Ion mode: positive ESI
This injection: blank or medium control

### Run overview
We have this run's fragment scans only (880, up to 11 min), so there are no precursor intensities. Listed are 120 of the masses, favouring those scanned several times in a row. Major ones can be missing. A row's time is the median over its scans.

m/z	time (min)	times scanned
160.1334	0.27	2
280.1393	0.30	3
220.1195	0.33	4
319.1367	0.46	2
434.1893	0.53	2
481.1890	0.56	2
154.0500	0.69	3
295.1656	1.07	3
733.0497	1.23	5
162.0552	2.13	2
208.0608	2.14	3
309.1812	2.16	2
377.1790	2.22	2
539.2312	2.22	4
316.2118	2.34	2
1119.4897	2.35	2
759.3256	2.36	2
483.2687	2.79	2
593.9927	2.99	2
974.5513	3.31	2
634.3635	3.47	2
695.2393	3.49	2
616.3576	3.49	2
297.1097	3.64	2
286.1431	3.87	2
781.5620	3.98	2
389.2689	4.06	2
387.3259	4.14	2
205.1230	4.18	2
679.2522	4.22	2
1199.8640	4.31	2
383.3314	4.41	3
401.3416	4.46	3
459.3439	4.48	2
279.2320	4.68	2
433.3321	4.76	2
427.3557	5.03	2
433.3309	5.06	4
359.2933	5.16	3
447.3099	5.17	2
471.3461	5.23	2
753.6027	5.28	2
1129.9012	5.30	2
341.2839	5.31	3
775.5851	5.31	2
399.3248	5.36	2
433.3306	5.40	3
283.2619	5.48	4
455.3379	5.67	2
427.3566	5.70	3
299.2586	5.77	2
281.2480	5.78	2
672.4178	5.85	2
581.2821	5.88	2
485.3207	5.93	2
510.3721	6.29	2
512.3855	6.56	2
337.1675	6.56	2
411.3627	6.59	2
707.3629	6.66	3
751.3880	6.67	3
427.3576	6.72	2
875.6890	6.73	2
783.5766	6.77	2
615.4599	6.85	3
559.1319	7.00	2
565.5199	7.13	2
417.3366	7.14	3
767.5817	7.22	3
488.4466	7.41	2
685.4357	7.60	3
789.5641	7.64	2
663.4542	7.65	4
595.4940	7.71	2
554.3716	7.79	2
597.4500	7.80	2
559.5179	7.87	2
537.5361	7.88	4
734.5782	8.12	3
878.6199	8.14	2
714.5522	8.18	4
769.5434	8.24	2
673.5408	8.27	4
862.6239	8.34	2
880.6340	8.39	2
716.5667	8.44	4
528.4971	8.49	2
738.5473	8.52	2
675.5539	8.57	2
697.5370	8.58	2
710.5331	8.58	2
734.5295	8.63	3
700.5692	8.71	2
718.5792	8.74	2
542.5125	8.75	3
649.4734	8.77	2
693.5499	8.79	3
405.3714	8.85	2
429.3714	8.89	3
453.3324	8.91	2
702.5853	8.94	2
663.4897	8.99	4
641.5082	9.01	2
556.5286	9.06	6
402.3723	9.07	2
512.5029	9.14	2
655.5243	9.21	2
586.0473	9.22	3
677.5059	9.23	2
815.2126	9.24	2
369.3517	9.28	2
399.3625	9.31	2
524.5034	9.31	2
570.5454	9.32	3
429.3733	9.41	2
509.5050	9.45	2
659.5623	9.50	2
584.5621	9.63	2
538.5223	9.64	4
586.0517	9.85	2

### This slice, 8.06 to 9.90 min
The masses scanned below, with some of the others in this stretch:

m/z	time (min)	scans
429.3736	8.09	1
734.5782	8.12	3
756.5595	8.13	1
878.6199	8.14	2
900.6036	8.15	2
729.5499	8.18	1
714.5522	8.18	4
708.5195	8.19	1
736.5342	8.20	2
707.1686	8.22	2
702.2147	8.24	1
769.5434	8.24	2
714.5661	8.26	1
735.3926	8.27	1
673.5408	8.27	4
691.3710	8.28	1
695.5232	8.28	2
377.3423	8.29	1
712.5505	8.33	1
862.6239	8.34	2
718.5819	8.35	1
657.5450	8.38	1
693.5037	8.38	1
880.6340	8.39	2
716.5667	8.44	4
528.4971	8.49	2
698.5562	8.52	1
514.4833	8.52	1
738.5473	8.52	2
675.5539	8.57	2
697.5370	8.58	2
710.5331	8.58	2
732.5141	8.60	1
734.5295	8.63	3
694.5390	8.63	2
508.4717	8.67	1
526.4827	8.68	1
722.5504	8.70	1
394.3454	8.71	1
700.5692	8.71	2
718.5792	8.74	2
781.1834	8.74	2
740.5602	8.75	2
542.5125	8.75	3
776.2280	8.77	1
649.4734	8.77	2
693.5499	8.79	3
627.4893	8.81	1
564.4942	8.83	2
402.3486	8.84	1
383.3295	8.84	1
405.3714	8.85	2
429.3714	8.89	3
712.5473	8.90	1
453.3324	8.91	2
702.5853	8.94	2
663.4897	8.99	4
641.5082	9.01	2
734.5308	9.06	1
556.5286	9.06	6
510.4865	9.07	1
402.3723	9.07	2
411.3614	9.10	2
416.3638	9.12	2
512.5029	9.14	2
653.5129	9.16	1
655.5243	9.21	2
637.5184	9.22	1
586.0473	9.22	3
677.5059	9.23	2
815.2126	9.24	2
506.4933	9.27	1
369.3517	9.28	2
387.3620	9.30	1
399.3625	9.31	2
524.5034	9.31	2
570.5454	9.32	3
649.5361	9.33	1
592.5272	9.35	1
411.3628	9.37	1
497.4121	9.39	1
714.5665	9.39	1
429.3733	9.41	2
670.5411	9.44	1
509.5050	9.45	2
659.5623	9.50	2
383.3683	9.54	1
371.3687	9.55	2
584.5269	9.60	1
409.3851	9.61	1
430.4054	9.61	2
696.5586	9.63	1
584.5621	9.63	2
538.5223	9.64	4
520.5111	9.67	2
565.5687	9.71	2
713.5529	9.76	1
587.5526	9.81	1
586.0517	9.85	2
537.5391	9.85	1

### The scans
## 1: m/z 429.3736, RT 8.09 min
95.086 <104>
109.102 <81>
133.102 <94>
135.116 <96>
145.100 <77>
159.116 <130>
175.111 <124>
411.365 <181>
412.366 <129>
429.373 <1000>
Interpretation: Ion C29H49O2+, likely [M+H]+ of C29H48O2; structure open. (p = 0.86). Likely class: Steroids and steroid derivatives.
Candidates for C29H48O2 [M+H]+, with the chance of each: 0.24 CCC(CCC(C)C1CCC2C3C(=O)C=C4CC(O)CCC4(C)C3CCC12C)C(C)C | 0.10 6alpha-hydroxystigmast-4-en-3-one, CCC(CCC(C)C1CCC2C3CC(O)C4=CC(=O)CCC4(C)C3CCC12C)C(C)C | 0.05 CCC(CCC(C)C1CCC2C3C(C=O)=C4CC(O)CCC4(C)C3CCC12C)C(C)C | 0.61 not listed
Peaks: m/z 429.373 C29H49O2+ (precursor) | m/z 411.365 C29H47O+ (loss of H2O) | m/z 175.111 C12H15O+ | m/z 159.116 C12H15+ | m/z 135.116 C10H15+ | m/z 133.102 C10H13+ | m/z 109.102 C8H13+ | m/z 95.086 C7H11+

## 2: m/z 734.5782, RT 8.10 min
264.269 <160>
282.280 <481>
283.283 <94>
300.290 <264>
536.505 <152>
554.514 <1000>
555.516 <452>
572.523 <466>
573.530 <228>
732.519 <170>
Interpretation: Ion C40H80NO10+, likely [M+H]+ of C40H79NO10; structure open. (p = 0.96). Likely class: Sphingolipids.
Peaks: m/z 572.523 C34H70NO5+ | m/z 554.514 C34H68NO4+ | m/z 536.505 C34H66NO3+ | m/z 300.290 C18H38NO2+ | m/z 282.280 C18H36NO+ | m/z 264.269 C18H34N+

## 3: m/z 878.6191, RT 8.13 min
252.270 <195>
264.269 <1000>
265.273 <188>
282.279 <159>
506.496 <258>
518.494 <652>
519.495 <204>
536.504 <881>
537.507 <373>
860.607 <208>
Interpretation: A weak lead: Hex2Cer 34:1;O3, C46H87NO14, [M+H]+. (p = 0.89).
Peaks: m/z 860.607 C46H86NO13+ (loss of H2O) | m/z 536.504 C34H66NO3+ | m/z 518.494 C34H64NO2+ | m/z 506.496 C33H64NO2+ | m/z 282.279 C18H36NO+ | m/z 264.269 C18H34N+ | m/z 252.270 C17H34N+

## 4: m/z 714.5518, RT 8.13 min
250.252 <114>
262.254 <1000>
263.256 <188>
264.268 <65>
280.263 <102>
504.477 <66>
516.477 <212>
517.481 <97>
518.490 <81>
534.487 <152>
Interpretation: A weak lead: HexCer 34:2;O3, C40H75NO9, [M+H]+. (p = 0.53).
Peaks: m/z 534.487 C34H64NO3+ | m/z 518.490 C34H64NO2+ | m/z 516.477 C34H62NO2+ | m/z 504.477 C33H62NO2+ | m/z 280.263 C18H34NO+ | m/z 264.268 C18H34N+ | m/z 262.254 C18H32N+ | m/z 250.252 C17H32N+

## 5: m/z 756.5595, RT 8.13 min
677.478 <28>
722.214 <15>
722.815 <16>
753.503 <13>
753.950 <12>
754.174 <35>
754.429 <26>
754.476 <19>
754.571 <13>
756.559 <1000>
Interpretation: Elutes with scan 2, and together they fit one molecule, C40H79NO10, as [M+H]+ there and [M+Na]+ here. So this ion is probably C40H79NNaO10+.

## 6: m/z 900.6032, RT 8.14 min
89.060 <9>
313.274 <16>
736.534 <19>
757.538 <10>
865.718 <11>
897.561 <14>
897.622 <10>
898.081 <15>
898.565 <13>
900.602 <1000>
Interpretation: Elutes with scan 3, and the two masses fit one molecule, C46H87NO14, as [M+H]+ there and [M+Na]+ here. So this ion is probably C46H87NNaO14+.

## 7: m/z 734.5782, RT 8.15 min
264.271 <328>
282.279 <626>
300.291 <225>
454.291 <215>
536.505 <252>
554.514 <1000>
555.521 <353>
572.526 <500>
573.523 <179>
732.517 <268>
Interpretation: Ion C40H80NO10+, likely [M+H]+ of C40H79NO10; structure open. (p = 0.95). Likely class: Sphingolipids.
Peaks: m/z 573.523 C38H69O3+ | m/z 572.526 C34H70NO5+ | m/z 554.514 C34H68NO4+ | m/z 536.505 C34H66NO3+ | m/z 300.291 C18H38NO2+ | m/z 282.279 C18H36NO+ | m/z 264.271 C18H34N+

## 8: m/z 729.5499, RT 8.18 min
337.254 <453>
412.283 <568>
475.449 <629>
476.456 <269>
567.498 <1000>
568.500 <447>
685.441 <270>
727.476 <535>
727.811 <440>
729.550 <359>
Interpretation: Mass differences fit C6H10O5 to 567.498.

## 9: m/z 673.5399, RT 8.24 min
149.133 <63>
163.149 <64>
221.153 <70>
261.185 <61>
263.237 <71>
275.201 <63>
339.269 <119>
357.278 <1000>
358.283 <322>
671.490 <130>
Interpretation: [M+H]+ of C42H72O6; probably CCCCCCCCC=CCCCCCCCC(=O)OC1CCC2(C)C(C1)CC(O)C1C2CC(O)C2(C)C(C(C)CCC(=O)O)CCC12 or a near isomer. (p = 0.75). Likely class: Steroids and steroid derivatives.
Peaks: m/z 357.278 C24H37O2+ | m/z 339.269 C24H35O+ | m/z 275.201 C18H27O2+ | m/z 263.237 C18H31O+ | m/z 261.185 C17H25O2+ | m/z 221.153 C14H21O2+ | m/z 163.149 C12H19+ | m/z 149.133 C11H17+

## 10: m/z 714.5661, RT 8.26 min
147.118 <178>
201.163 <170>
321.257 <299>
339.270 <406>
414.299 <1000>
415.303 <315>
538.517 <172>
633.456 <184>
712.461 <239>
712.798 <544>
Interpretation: Ion C44H76NO6+, likely [M+H]+ of C44H75NO6; structure open. (p = 0.74). Likely class: Steroids and steroid derivatives.
Candidates for C44H75NO6 [M+H]+, with the chance of each: 0.08 CCCCCCCCC=CCCCCCCCC(=O)OC1CCC2(C)C(C1)CC(O)C1C2CCC2(C)C(C(C)CCC(=O)NCC(=O)O)CCC12 (in silico) | 0.03 CCCCCCCCC=CCCCCCCCC(=O)OC1CCC2(C)C(CCC3C2CC(O)C2(C)C(C(C)CCC(=O)NCC(=O)O)CCC32)C1 (in silico) | 0.89 not listed
Peaks: m/z 538.517 C34H68NO3+ | m/z 414.299 C26H40NO3+ | m/z 339.270 C24H35O+ | m/z 321.257 C24H33+ | m/z 201.163 C15H21+ | m/z 147.118 C11H15+

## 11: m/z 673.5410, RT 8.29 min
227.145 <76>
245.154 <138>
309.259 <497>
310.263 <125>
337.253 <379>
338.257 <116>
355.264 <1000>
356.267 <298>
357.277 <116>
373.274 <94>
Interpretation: Ion C42H73O6+, likely [M+H]+ of C42H72O6; structure open. (p = 0.96). Likely class: Steroids and steroid derivatives.
Candidates for C42H72O6 [M+H]+, with the chance of each: 0.09 CCCCCCC(O)CCCCCCCCCCC(=O)OC1CCC2(C)C(CCC3C2CC(=O)C2(C)C(C(C)CCC(=O)O)CCC32)C1 (in silico) | 0.07 CCCCCCCCC=CCCCCCCCC(=O)OC1CCC2(C)C(C1)CC(O)C1C2CC(O)C2(C)C(C(C)CCC(=O)O)CCC12 | 0.84 not listed
Peaks: m/z 373.274 C24H37O3+ | m/z 357.277 C24H37O2+ | m/z 355.264 C24H35O2+ | m/z 337.253 C24H33O+ | m/z 309.259 C23H33+ | m/z 245.154 C16H21O2+ | m/z 227.145 C16H19O+

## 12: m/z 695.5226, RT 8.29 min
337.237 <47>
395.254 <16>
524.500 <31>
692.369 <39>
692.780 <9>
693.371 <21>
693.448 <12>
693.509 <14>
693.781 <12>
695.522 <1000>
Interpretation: Appears at about the same time as scan 9, and together they fit one molecule, C42H72O6, as [M+H]+ there and [M+Na]+ here. So this ion is probably C42H72NaO6+.

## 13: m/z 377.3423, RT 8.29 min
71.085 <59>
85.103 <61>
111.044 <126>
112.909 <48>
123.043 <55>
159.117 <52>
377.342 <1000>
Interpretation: [M+H]+ of C25H44O2; probably 5-Nonadecylresorcinol, CCCCCCCCCCCCCCCCCCCc1cc(O)cc(O)c1 or a near isomer. (p = 0.71). Likely class: Phenols.
Peaks: m/z 377.342 C25H45O2+ (precursor) | m/z 159.117 C12H15+ | m/z 111.044 C6H7O2+ | m/z 71.085 C5H11+

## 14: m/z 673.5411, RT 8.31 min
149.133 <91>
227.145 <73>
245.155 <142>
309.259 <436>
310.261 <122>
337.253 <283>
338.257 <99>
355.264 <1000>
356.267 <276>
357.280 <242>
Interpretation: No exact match. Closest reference: *OC1CCC2(C)C(C1)CC(O)C1C2CC(O)C2(C)C(C(C)CCC(=O)O)CCC12 with * = one 12:1 acyl chain ([M+H]+ 589.4463), shifted by +84.0939 (+C6H12). So [M+H]+ of C42H72O6. The link is tentative.
Peaks: m/z 357.280 C24H37O2+ | m/z 355.264 C24H35O2+ | m/z 337.253 C24H33O+ | m/z 309.259 C23H33+ | m/z 245.155 C16H21O2+ | m/z 227.145 C16H19O+

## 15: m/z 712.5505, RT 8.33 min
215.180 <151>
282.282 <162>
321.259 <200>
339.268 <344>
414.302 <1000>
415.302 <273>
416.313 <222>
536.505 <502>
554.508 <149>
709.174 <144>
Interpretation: Tentatively CCCCCC=CCC=CCCCCCCCC(=O)OC1CCC2(C)C(CCC3C2CC(O)C2(C)C(C(C)CCC(=O)NCC(=O)O)CCC32)C1 or a related isomer (C44H73NO6, [M+H]+). (p = 0.51). Likely class: Steroids and steroid derivatives. This scan alone may not settle the call.
Candidates for C44H73NO6 [M+H]+, with the chance of each: 0.31 CCCCCC=CCC=CCCCCCCCC(=O)OC1CCC2(C)C(CCC3C2CC(O)C2(C)C(C(C)CCC(=O)NCC(=O)O)CCC32)C1 | 0.03 CCCCCC=CCC=CCCCCCCCC(=O)OC1CCC2(C)C(C1)CC(O)C1C2CCC2(C)C(C(C)CCC(=O)NCC(=O)O)CCC12 (in silico) | 0.66 not listed
Peaks: m/z 536.505 C34H66NO3+ | m/z 414.302 C26H40NO3+ | m/z 339.268 C24H35O+ | m/z 321.259 C24H33+ | m/z 282.282 C18H36NO+ | m/z 215.180 C16H23+

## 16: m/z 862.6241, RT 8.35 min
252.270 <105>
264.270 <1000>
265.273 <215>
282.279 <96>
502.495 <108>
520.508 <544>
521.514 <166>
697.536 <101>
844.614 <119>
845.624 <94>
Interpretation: [M+H]+ of Hex2Cer 18:1;O2/16:0, C46H87NO13; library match, given at the level the spectrum supports. Belongs to dihexosylceramide.
Peaks: m/z 844.614 C46H86NO12+ (loss of H2O) | m/z 520.508 C34H66NO2+ | m/z 502.495 C34H64NO+ | m/z 282.279 C18H36NO+ | m/z 264.270 C18H34N+ | m/z 252.270 C17H34N+

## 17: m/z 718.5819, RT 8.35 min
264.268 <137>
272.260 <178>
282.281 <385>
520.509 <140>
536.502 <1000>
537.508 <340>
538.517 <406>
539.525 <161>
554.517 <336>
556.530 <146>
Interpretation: Ion C40H80NO9+, likely [M+H]+ of C40H79NO9; structure open. (p = 0.84). Likely class: Sphingolipids.
Candidates for C40H79NO9 [M+H]+, with the chance of each: 0.07 CCCCCCCCCCCCCCC(O)C(=O)NC(COC1OC(C)C(O)C(O)C1O)C(O)C(O)CCCCCCCCCCCCCC (in silico) | 0.93 not listed
Peaks: m/z 556.530 C34H70NO4+ | m/z 554.517 C34H68NO4+ | m/z 538.517 C34H68NO3+ | m/z 536.502 C34H66NO3+ | m/z 520.509 C34H66NO2+ | m/z 282.281 C18H36NO+ | m/z 272.260 C16H34NO2+ | m/z 264.268 C18H34N+

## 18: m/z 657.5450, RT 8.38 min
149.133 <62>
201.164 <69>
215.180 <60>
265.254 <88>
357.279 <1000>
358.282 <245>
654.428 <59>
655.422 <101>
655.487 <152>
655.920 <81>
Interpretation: Ion C42H73O5+, likely [M+H]+ of C42H72O5; structure open. (p = 0.80). Likely class: Steroids and steroid derivatives.
Peaks: m/z 357.279 C24H37O2+ | m/z 265.254 C18H33O+ | m/z 215.180 C16H23+ | m/z 201.164 C15H21+ | m/z 149.133 C11H17+

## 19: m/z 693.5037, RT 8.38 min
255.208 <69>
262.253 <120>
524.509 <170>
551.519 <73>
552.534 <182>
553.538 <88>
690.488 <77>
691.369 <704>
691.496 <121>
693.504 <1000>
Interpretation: Best ion formula, uncertain: C42H70NaO6+. This scan alone may not settle the call.

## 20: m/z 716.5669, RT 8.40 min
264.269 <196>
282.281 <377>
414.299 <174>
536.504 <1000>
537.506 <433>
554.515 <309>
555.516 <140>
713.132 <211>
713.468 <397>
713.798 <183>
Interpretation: Ion C40H78NO9+, likely [M+H]+ of C40H77NO9; structure open. (p = 0.93). Likely class: Sphingolipids.
Peaks: m/z 554.515 C34H68NO4+ | m/z 536.504 C34H66NO3+ | m/z 282.281 C18H36NO+ | m/z 264.269 C18H34N+

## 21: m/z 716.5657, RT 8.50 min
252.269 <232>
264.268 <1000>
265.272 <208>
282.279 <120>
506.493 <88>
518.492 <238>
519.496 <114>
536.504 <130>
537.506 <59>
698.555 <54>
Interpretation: Likely the lipid HexCer 34:1;O3 (C40H77NO9, [M+H]+). (p = 0.71).
Peaks: m/z 698.555 C40H76NO8+ (loss of H2O) | m/z 536.504 C34H66NO3+ | m/z 518.492 C34H64NO2+ | m/z 506.493 C33H64NO2+ | m/z 282.279 C18H36NO+ | m/z 264.268 C18H34N+ | m/z 252.269 C17H34N+

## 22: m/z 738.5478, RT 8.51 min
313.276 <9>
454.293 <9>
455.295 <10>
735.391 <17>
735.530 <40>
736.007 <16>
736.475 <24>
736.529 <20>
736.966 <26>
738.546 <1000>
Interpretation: Elutes with scan 21, and together they fit one molecule, C40H77NO9, as [M+H]+ there and [M+Na]+ here. That would make the ion C40H77NNaO9+.

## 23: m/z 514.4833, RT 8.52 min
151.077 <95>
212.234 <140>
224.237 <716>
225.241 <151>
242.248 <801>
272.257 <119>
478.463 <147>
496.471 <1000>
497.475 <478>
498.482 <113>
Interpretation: A weak lead: Cer 31:0;O3, C31H63NO4, [M+H]+. (p = 0.64).
Peaks: m/z 496.471 C31H62NO3+ (loss of H2O) | m/z 478.463 C31H60NO2+ (loss of 2 H2O) | m/z 272.257 C16H34NO2+ | m/z 242.248 C15H32NO+ | m/z 224.237 C15H30N+

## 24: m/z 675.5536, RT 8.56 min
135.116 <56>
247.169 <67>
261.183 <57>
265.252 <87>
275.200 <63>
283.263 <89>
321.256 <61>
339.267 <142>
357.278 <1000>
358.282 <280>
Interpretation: Composition C42H75O6+; not identified further. (p = 0.90). Likely class: Steroids and steroid derivatives.
Peaks: m/z 357.278 C24H37O2+ | m/z 339.267 C24H35O+ | m/z 321.256 C24H33+ | m/z 283.263 C18H35O2+ | m/z 275.200 C18H27O2+ | m/z 265.252 C18H33O+ | m/z 261.183 C17H25O2+ | m/z 247.169 C16H23O2+ | m/z 135.116 C10H15+

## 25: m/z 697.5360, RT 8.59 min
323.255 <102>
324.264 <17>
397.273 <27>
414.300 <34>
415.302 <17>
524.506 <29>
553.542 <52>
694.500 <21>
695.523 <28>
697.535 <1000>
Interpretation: Best ion formula, uncertain: C44H73O6+. This scan alone may not settle the call.

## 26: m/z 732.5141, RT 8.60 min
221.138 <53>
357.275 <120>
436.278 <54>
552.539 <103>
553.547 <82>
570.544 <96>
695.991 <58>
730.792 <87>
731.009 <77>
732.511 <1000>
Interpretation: Best ion formula, uncertain: C39H75NO9P+. This scan alone may not settle the call.

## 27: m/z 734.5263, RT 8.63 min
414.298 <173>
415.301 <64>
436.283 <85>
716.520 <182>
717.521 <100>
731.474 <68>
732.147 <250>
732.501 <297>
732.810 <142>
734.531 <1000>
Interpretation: Best ion formula, uncertain: C44H73NNaO6+. This scan alone may not settle the call.

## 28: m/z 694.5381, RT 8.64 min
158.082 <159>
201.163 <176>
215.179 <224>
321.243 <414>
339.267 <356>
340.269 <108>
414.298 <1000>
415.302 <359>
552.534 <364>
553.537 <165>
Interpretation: Best ion formula, uncertain: C44H72NO5+. (p = 0.85). Likely class: Steroids and steroid derivatives.
Peaks: m/z 414.298 C26H40NO3+ | m/z 339.267 C24H35O+ | m/z 321.243 C20H33O3+ | m/z 215.179 C16H23+ | m/z 201.163 C15H21+ | m/z 158.082 C7H12NO3+

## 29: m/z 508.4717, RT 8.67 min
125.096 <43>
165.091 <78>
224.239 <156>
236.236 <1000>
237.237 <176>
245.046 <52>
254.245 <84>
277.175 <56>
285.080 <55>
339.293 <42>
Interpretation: A weak lead: Cer 32:2;O2, C32H61NO3, [M+H]+. (p = 0.61).
Peaks: m/z 236.236 C16H30N+ | m/z 224.239 C15H30N+ | m/z 165.091 C10H13O2+ | m/z 125.096 C8H13O+

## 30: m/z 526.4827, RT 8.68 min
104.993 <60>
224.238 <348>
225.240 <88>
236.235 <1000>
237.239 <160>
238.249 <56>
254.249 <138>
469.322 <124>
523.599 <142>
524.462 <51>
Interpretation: Best ion formula, uncertain: C32H64NO4+. (p = 0.82).
Peaks: m/z 254.249 C16H32NO+ | m/z 236.235 C16H30N+ | m/z 224.238 C15H30N+

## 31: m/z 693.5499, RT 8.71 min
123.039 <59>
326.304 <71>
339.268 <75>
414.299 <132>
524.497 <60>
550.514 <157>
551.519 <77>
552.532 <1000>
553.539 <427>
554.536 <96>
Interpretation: A weak lead: PE-Cer 35:0;O3, C37H77N2O7P, [M+H]+. (p = 0.93).
Peaks: m/z 552.532 C35H70NO3+ | m/z 414.299 C19H45NO6P+ | m/z 326.304 C20H40NO2+ | m/z 123.039 C2H7N2O4+

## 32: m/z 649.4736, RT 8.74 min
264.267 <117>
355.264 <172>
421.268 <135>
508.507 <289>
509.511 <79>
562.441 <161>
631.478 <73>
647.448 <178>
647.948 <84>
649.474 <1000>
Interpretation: Tentatively CCCCCCCCCCCC(CCCCCCCC(=O)NCC(=O)NC(CO)C(=O)O)OC(=O)CCCCCCCCC or a related isomer (C35H66N2O7, [M+Na]+). (p = 0.51). Likely class: Carboxylic acids and derivatives. Another ion of the same compound would help confirm this.
Peaks: m/z 649.474 C35H66N2NaO7+ (precursor) | m/z 562.441 C32H61NNaO5+ (loss of C3H5NO2) | m/z 508.507 C33H66NO2+ | m/z 421.268 C21H38N2NaO5+

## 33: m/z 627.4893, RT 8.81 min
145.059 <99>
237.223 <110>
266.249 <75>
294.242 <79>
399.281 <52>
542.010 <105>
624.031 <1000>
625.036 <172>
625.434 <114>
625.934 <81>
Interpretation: Comes out with scan 32, and the two masses fit one molecule, C35H66N2O7, as [M+Na]+ there and [M+H]+ here. So this ion is probably C35H67N2O7+.

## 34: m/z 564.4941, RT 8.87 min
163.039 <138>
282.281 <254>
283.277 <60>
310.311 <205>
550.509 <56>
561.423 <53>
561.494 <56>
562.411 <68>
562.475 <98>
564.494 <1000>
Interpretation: Composition C33H67NNaO4+; not identified further. Another ion of the same compound would help confirm this.

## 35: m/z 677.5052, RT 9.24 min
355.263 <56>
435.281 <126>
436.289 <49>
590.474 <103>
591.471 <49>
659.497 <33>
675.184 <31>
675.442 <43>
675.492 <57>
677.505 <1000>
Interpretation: Best ion formula, uncertain: C37H70N2NaO7+. (p = 0.59).
Candidates for C37H70N2O7 [M+Na]+, with the chance of each: 0.40 CC(C)CCCCCCCCCCCC(=O)OC(CCCCCCCCCCCC(C)C)CC(=O)NCC(=O)NC(CO)C(=O)O | 0.60 not listed
Peaks: m/z 677.505 C37H70N2NaO7+ (precursor) | m/z 659.497 C37H68N2NaO6+ (loss of H2O) | m/z 435.281 C22H40N2NaO5+

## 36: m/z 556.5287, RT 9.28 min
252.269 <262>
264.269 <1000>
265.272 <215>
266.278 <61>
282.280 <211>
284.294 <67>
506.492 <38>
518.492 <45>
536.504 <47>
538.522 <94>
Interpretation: A weak lead: Cer 34:0;O3, C34H69NO4, [M+H]+. (p = 0.58).
Peaks: m/z 538.522 C34H68NO3+ (loss of H2O) | m/z 284.294 C18H38NO+ | m/z 282.280 C18H36NO+ | m/z 264.269 C18H34N+ | m/z 252.269 C17H34N+

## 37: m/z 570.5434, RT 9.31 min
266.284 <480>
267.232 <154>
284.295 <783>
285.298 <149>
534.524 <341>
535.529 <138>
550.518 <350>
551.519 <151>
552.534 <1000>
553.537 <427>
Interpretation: A weak lead: Cer 35:0;O3, C35H71NO4, [M+H]+. (p = 0.51).
Peaks: m/z 552.534 C35H70NO3+ (loss of H2O) | m/z 534.524 C35H68NO2+ (loss of 2 H2O) | m/z 284.295 C18H38NO+ | m/z 267.232 C17H31O2+ | m/z 266.284 C18H36N+

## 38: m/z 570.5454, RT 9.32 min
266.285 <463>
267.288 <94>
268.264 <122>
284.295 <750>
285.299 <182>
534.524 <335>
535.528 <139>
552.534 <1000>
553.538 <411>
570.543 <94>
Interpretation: A weak lead: Cer 35:0;O3, C35H71NO4, [M+H]+. (p = 0.52).
Peaks: m/z 570.543 C35H72NO4+ (precursor) | m/z 552.534 C35H70NO3+ (loss of H2O) | m/z 534.524 C35H68NO2+ (loss of 2 H2O) | m/z 284.295 C18H38NO+ | m/z 268.264 C17H34NO+ | m/z 266.285 C18H36N+

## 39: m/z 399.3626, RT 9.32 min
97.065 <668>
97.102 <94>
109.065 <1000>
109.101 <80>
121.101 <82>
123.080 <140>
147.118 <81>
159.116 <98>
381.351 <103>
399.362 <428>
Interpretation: Tentatively campest-4-en-3-one, CC(C)C(C)CCC(C)C1CCC2C3CCC4=CC(=O)CCC4(C)C3CCC12C (C28H46O, [M+H]+). (p = 0.68). Likely class: Steroids and steroid derivatives.
Candidates for C28H46O [M+H]+, with the chance of each: 0.68 campest-4-en-3-one, CC(C)C(C)CCC(C)C1CCC2C3CCC4=CC(=O)CCC4(C)C3CCC12C | 0.03 CCC(C)CCCC(C)C1CCC2C3CCC4=CC(=O)CCC4(C)C3CCC12C | 0.29 not listed
Peaks: m/z 399.362 C28H47O+ (precursor) | m/z 381.351 C28H45+ (loss of H2O) | m/z 159.116 C12H15+ | m/z 147.118 C11H15+ | m/z 123.080 C8H11O+ | m/z 121.101 C9H13+ | m/z 109.101 C8H13+ | m/z 109.065 C7H9O+ | m/z 97.102 C7H13+ | m/z 97.065 C6H9O+

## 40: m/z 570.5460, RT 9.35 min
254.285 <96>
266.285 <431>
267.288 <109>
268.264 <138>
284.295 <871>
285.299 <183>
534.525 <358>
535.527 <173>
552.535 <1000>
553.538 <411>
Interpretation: A weak lead: Cer 35:0;O3, C35H71NO4, [M+H]+. (p = 0.52).
Peaks: m/z 552.535 C35H70NO3+ (loss of H2O) | m/z 534.525 C35H68NO2+ (loss of 2 H2O) | m/z 284.295 C18H38NO+ | m/z 268.264 C17H34NO+ | m/z 266.285 C18H36N+ | m/z 254.285 C17H36N+

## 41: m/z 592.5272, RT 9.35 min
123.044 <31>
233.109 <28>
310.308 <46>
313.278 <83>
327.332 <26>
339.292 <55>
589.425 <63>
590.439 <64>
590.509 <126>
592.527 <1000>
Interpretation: Appears at about the same time as scan 37, and together they fit one molecule, C35H71NO4, as [M+H]+ there and [M+Na]+ here. The ion is then C35H71NNaO4+.

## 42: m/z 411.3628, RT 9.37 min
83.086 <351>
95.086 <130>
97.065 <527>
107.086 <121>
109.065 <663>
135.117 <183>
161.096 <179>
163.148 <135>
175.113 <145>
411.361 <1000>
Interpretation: Best ion formula, uncertain: C29H47O+. This scan alone may not settle the call. (p = 0.82).
Candidates for C29H46O [M+H]+, with the chance of each: 0.03 C=C(C)C(C)(C)CCC(C)C1CCC2C3CCC4=CC(=O)CCC4(C)C3CCC12C | 0.03 Stigmasta-4,22-dien-3-one, CCC(C=CC(C)C1CCC2C3CCC4=CC(=O)CCC4(C)C3CCC12C)C(C)C | 0.03 C=C(CCC(C)C1CCC2C3CCC4=CC(=O)CCC4(C)C3CCC12C)C(C)(C)C | 0.03 CCC(=CCC(C)C)C(C)C1CCC2C3CCC4=CC(=O)CCC4(C)C3CCC12C | 0.88 not listed
Peaks: m/z 411.361 C29H47O+ (precursor) | m/z 163.148 C12H19+ | m/z 161.096 C11H13O+ | m/z 135.117 C10H15+ | m/z 109.065 C7H9O+ | m/z 107.086 C8H11+ | m/z 97.065 C6H9O+ | m/z 95.086 C7H11+ | m/z 83.086 C6H11+

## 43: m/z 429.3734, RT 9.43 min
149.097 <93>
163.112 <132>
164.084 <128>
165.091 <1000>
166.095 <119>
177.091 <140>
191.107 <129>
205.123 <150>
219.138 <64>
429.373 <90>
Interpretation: Ion C29H49O2+, likely [M+H]+ of C29H48O2; structure open. (p = 0.74). Likely class: Prenol lipids.
Peaks: m/z 429.373 C29H49O2+ (precursor) | m/z 219.138 C14H19O2+ | m/z 205.123 C13H17O2+ | m/z 191.107 C12H15O2+ | m/z 177.091 C11H13O2+ | m/z 165.091 C10H13O2+ | m/z 163.112 C11H15O+ | m/z 149.097 C10H13O+

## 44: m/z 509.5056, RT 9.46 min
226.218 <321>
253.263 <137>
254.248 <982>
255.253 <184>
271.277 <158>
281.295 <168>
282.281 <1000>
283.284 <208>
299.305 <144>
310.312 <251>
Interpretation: Tentatively N-[2-(tetradecanoylamino)ethyl]hexadecanamide, CCCCCCCCCCCCCCCC(=O)NCCNC(=O)CCCCCCCCCCCCC or a related isomer (C32H64N2O2, [M+H]+). (p = 0.50). Likely class: Fatty Acyls.
Peaks: m/z 310.312 C20H40NO+ | m/z 299.305 C18H39N2O+ | m/z 282.281 C18H36NO+ | m/z 281.295 C18H37N2+ | m/z 254.248 C16H32NO+ | m/z 253.263 C16H33N2+ | m/z 226.218 C14H28NO+

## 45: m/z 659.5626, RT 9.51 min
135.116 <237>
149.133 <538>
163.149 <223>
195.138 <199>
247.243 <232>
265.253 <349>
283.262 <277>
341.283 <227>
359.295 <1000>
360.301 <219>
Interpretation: Ion C42H75O5+, likely [M+H]+ of C42H74O5; structure open. (p = 0.85). Likely class: Steroids and steroid derivatives.
Peaks: m/z 359.295 C24H39O2+ | m/z 341.283 C24H37O+ | m/z 283.262 C18H35O2+ | m/z 265.253 C18H33O+ | m/z 247.243 C18H31+ | m/z 195.138 C12H19O2+ | m/z 163.149 C12H19+ | m/z 149.133 C11H17+ | m/z 135.116 C10H15+

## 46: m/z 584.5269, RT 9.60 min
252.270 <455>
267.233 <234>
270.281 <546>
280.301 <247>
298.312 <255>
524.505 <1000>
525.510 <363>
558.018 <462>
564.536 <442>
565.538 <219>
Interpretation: Best ion formula, uncertain: C35H70NO5+. (p = 0.56).
Peaks: m/z 524.505 C33H66NO3+ (loss of C2H4O2) | m/z 298.312 C19H40NO+ | m/z 280.301 C19H38N+ | m/z 270.281 C17H36NO+ | m/z 267.233 C17H31O2+ | m/z 252.270 C17H34N+

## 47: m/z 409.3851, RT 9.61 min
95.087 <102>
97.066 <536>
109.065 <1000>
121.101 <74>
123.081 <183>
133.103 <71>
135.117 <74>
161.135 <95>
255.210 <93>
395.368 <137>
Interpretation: By mass alone: 135.117 C10H15+, 123.081 C8H11O+, 121.101 C9H13+, 97.066 C6H9O+, 95.087 C7H11+.

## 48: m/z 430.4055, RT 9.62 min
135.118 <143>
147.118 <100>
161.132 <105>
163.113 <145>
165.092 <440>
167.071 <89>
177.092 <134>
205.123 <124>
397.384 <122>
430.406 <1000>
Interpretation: Best ion formula, uncertain: C29H52NO+.

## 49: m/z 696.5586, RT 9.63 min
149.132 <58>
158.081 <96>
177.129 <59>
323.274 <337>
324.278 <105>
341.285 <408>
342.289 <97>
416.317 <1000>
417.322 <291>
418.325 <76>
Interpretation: Tentatively CCCCCC=CCC=CCCCCCCCC(=O)OC1CCC2(C)C(CCC3C2CCC2(C)C(C(C)CCC(=O)NCC(=O)O)CCC32)C1 or a related isomer (C44H73NO5, [M+H]+). (p = 0.68). Likely class: Steroids and steroid derivatives.
Peaks: m/z 416.317 C26H42NO3+ | m/z 341.285 C24H37O+ | m/z 323.274 C24H35+ | m/z 177.129 C12H17O+ | m/z 158.081 C7H12NO3+ | m/z 149.132 C11H17+

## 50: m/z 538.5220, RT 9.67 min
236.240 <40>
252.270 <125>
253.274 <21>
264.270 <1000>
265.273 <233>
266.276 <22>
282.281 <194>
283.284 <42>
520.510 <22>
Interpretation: Fragments are those of a ceramide. Mass fits Cer 18:1;O2/16:0, C34H67NO3, as [M+H]+.
Peaks: m/z 282.281 C18H36NO+ | m/z 264.270 C18H34N+ | m/z 252.270 C17H34N+

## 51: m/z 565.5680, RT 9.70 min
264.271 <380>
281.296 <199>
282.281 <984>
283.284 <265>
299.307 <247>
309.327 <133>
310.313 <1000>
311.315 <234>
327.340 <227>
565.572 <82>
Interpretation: [M+H]+ of C36H72N2O2; probably N-[2-(hexadecanoylamino)ethyl]octadecanamide, CCCCCCCCCCCCCCCCCC(=O)NCCNC(=O)CCCCCCCCCCCCCCC or a near isomer. (p = 0.72).
Peaks: m/z 565.572 C36H73N2O2+ (precursor) | m/z 310.313 C20H40NO+ | m/z 309.327 C20H41N2+ | m/z 299.307 C18H39N2O+ | m/z 282.281 C18H36NO+ | m/z 281.296 C18H37N2+ | m/z 264.271 C18H34N+

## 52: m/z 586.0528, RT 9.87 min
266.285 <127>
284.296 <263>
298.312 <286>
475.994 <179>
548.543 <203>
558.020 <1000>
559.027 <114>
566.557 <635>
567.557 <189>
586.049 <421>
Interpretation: Mass differences fit C2H4 to 558.020.

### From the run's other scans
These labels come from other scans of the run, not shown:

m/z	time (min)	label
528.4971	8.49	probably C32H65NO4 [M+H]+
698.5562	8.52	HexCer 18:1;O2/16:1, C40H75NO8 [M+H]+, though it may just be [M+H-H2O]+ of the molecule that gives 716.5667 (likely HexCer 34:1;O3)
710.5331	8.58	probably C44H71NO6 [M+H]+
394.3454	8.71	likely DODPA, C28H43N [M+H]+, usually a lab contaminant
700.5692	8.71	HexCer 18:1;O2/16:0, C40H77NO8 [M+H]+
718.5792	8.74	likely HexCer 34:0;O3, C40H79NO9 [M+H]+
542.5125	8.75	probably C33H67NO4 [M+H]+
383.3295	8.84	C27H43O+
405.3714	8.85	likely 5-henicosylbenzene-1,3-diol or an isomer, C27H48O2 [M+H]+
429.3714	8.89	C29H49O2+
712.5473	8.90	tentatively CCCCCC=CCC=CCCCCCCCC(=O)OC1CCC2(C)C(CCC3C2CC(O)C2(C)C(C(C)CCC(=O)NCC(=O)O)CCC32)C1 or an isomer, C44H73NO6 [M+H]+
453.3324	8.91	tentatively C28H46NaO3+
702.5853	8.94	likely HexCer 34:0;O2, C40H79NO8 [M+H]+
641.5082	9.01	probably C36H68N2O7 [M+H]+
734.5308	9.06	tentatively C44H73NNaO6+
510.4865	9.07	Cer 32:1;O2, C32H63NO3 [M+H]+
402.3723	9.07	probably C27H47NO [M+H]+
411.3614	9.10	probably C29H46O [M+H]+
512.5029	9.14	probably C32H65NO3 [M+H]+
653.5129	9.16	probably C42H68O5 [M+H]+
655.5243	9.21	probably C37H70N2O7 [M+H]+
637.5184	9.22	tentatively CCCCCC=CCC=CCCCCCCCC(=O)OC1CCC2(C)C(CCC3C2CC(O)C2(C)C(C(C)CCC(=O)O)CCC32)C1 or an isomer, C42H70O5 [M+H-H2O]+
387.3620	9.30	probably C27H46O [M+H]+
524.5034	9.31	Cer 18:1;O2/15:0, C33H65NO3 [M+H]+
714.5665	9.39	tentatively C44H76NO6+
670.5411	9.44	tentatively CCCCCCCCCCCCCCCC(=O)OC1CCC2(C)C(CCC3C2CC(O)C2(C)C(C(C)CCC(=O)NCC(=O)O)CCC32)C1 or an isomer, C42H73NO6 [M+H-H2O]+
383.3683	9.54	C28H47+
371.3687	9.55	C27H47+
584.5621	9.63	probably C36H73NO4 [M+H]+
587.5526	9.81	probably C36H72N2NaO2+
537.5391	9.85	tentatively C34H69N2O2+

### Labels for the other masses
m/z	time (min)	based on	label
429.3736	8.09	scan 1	probably C29H48O2 [M+H]+
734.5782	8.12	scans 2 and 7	probably C40H79NO10 [M+H]+
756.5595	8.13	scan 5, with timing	probably [M+Na]+ of the molecule that gives 734.5782 (C40H79NO10)
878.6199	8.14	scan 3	tentatively Hex2Cer 34:1;O3, C46H87NO14 [M+H]+
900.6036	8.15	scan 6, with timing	probably [M+Na]+ of the molecule that gives 878.6199 (tentatively Hex2Cer 34:1;O3)
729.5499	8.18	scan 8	no label
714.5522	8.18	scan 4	tentatively HexCer 34:2;O3, C40H75NO9 [M+H]+
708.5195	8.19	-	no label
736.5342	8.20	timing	probably [M+Na]+ of the molecule that gives 714.5522 (tentatively HexCer 34:2;O3)
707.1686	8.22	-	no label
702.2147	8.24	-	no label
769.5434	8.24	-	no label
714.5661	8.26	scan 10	probably C44H75NO6 [M+H]+
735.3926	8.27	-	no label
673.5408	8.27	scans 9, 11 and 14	likely CCCCCCCCC=CCCCCCCCC(=O)OC1CCC2(C)C(C1)CC(O)C1C2CC(O)C2(C)C(C(C)CCC(=O)O)CCC12 or an isomer, C42H72O6 [M+H]+
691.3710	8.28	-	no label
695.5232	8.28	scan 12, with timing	probably [M+Na]+ of the molecule that gives 673.5408 (C42H72O6)
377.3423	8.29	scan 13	likely 5-Nonadecylresorcinol or an isomer, C25H44O2 [M+H]+
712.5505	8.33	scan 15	tentatively CCCCCC=CCC=CCCCCCCCC(=O)OC1CCC2(C)C(CCC3C2CC(O)C2(C)C(C(C)CCC(=O)NCC(=O)O)CCC32)C1 or an isomer, C44H73NO6 [M+H]+
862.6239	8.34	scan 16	putatively Hex2Cer 18:1;O2/16:0, C46H87NO13 [M+H]+
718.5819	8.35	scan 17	probably C40H79NO9 [M+H]+
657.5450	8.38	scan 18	probably C42H72O5 [M+H]+
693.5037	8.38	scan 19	tentatively C42H70NaO6+
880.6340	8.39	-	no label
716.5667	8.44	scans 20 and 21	likely HexCer 34:1;O3, C40H77NO9 [M+H]+
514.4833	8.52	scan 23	tentatively Cer 31:0;O3, C31H63NO4 [M+H]+
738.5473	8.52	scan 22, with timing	probably [M+Na]+ of the molecule that gives 716.5667 (likely HexCer 34:1;O3)
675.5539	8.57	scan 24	C42H75O6+
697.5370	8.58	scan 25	tentatively C44H73O6+
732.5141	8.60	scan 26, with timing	tentatively C39H75NO9P+, though it may just be [M+Na]+ of the molecule that gives 710.5331 (C44H71NO6)
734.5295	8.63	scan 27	tentatively C44H73NNaO6+
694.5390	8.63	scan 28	tentatively C44H72NO5+
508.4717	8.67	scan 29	tentatively Cer 32:2;O2, C32H61NO3 [M+H]+
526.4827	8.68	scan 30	tentatively C32H64NO4+
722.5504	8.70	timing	probably [M+Na]+ of the molecule that gives 700.5692 (HexCer 18:1;O2/16:0)
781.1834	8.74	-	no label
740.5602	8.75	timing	probably [M+Na]+ of the molecule that gives 718.5792 (likely HexCer 34:0;O3)
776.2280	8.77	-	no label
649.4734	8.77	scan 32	tentatively CCCCCCCCCCCC(CCCCCCCC(=O)NCC(=O)NC(CO)C(=O)O)OC(=O)CCCCCCCCC or an isomer, C35H66N2O7 [M+Na]+
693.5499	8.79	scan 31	tentatively PE-Cer 35:0;O3, C37H77N2O7P [M+H]+
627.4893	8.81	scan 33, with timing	probably [M+H]+ of the molecule that gives 649.4734 (C35H66N2O7)
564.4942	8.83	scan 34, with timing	probably [M+Na]+ of the molecule that gives 542.5125 (C33H67NO4)
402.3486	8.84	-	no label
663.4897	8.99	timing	probably [M+Na]+ of the molecule that gives 641.5082 (C36H68N2O7)
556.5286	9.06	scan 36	tentatively Cer 34:0;O3, C34H69NO4 [M+H]+
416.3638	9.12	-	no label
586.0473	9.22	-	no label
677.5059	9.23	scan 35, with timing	probably [M+Na]+ of the molecule that gives 655.5243 (C37H70N2O7)
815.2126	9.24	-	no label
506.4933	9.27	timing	probably [M+H-H2O]+ of the molecule that gives 524.5034 (Cer 18:1;O2/15:0)
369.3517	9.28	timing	probably [M+H-H2O]+ of the molecule that gives 387.3620 (C27H46O)
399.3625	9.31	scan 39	tentatively campest-4-en-3-one, C28H46O [M+H]+
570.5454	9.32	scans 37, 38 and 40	tentatively Cer 35:0;O3, C35H71NO4 [M+H]+
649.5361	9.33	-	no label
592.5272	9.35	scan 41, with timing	probably [M+Na]+ of the molecule that gives 570.5454 (tentatively Cer 35:0;O3)
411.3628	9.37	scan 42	tentatively C29H47O+
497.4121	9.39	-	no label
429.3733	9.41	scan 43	probably C29H48O2 [M+H]+
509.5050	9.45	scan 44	tentatively N-[2-(tetradecanoylamino)ethyl]hexadecanamide or an isomer, C32H64N2O2 [M+H]+, usually a lab contaminant
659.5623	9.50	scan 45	probably C42H74O5 [M+H]+
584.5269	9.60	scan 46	tentatively C35H70NO5+
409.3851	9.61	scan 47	no label
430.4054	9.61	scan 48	tentatively C29H52NO+
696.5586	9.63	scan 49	tentatively CCCCCC=CCC=CCCCCCCCC(=O)OC1CCC2(C)C(CCC3C2CCC2(C)C(C(C)CCC(=O)NCC(=O)O)CCC32)C1 or an isomer, C44H73NO5 [M+H]+
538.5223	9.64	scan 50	Cer 18:1;O2/16:0, C34H67NO3 [M+H]+
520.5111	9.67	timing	probably [M+H-H2O]+ of the molecule that gives 538.5223 (Cer 18:1;O2/16:0)
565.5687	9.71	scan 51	likely N-[2-(hexadecanoylamino)ethyl]octadecanamide or an isomer, C36H72N2O2 [M+H]+, usually a lab contaminant
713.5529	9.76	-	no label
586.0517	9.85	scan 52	no label

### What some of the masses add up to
- At 8.12 min, 2 masses probably come from one molecule, C40H79NO10: 734.5782 [M+H]+ and 756.5595 [M+Na]+.
- At 8.14 min, 2 masses probably come from one molecule, tentatively Hex2Cer 34:1;O3 (C46H87NO14): 878.6199 [M+H]+ and 900.6036 [M+Na]+.
- At 8.18 min, 2 masses probably come from one molecule, tentatively HexCer 34:2;O3 (C40H75NO9): 714.5522 [M+H]+ and 736.5342 [M+Na]+.
- At 8.27 min, 2 masses probably come from one molecule, likely CCCCCCCCC=CCCCCCCCC(=O)OC1CCC2(C)C(C1)CC(O)C1C2CC(O)C2(C)C(C(C)CCC(=O)O)CCC12 or an isomer (C42H72O6): 673.5408 [M+H]+ and 695.5232 [M+Na]+.
- At 8.44 min, 2 masses probably come from one molecule, likely HexCer 34:1;O3 (C40H77NO9): 716.5667 [M+H]+ and 738.5473 [M+Na]+.
- At 8.71 min, 2 masses probably come from one molecule, HexCer 18:1;O2/16:0 (C40H77NO8): 700.5692 [M+H]+ and 722.5504 [M+Na]+.
- At 8.74 min, 2 masses probably come from one molecule, likely HexCer 34:0;O3 (C40H79NO9): 718.5792 [M+H]+ and 740.5602 [M+Na]+.
- At 8.75 min, 2 masses probably come from one molecule, C33H67NO4: 542.5125 [M+H]+ and 564.4942 [M+Na]+.
- At 8.77 min, 2 masses probably come from one molecule, tentatively CCCCCCCCCCCC(CCCCCCCC(=O)NCC(=O)NC(CO)C(=O)O)OC(=O)CCCCCCCCC or an isomer (C35H66N2O7): 649.4734 [M+Na]+ and 627.4893 [M+H]+.
- At 9.01 min, 2 masses probably come from one molecule, C36H68N2O7: 641.5082 [M+H]+ and 663.4897 [M+Na]+.
- At 9.21 min, 2 masses probably come from one molecule, C37H70N2O7: 655.5243 [M+H]+ and 677.5059 [M+Na]+.
- At 9.30 min, 2 masses probably come from one molecule, C27H46O: 387.3620 [M+H]+ and 369.3517 [M+H-H2O]+.
- At 9.31 min, 2 masses probably come from one molecule, Cer 18:1;O2/15:0 (C33H65NO3): 524.5034 [M+H]+ and 506.4933 [M+H-H2O]+.
- At 9.32 min, 2 masses probably come from one molecule, tentatively Cer 35:0;O3 (C35H71NO4): 570.5454 [M+H]+ and 592.5272 [M+Na]+.
- At 9.64 min, 2 masses probably come from one molecule, Cer 18:1;O2/16:0 (C34H67NO3): 538.5223 [M+H]+ and 520.5111 [M+H-H2O]+.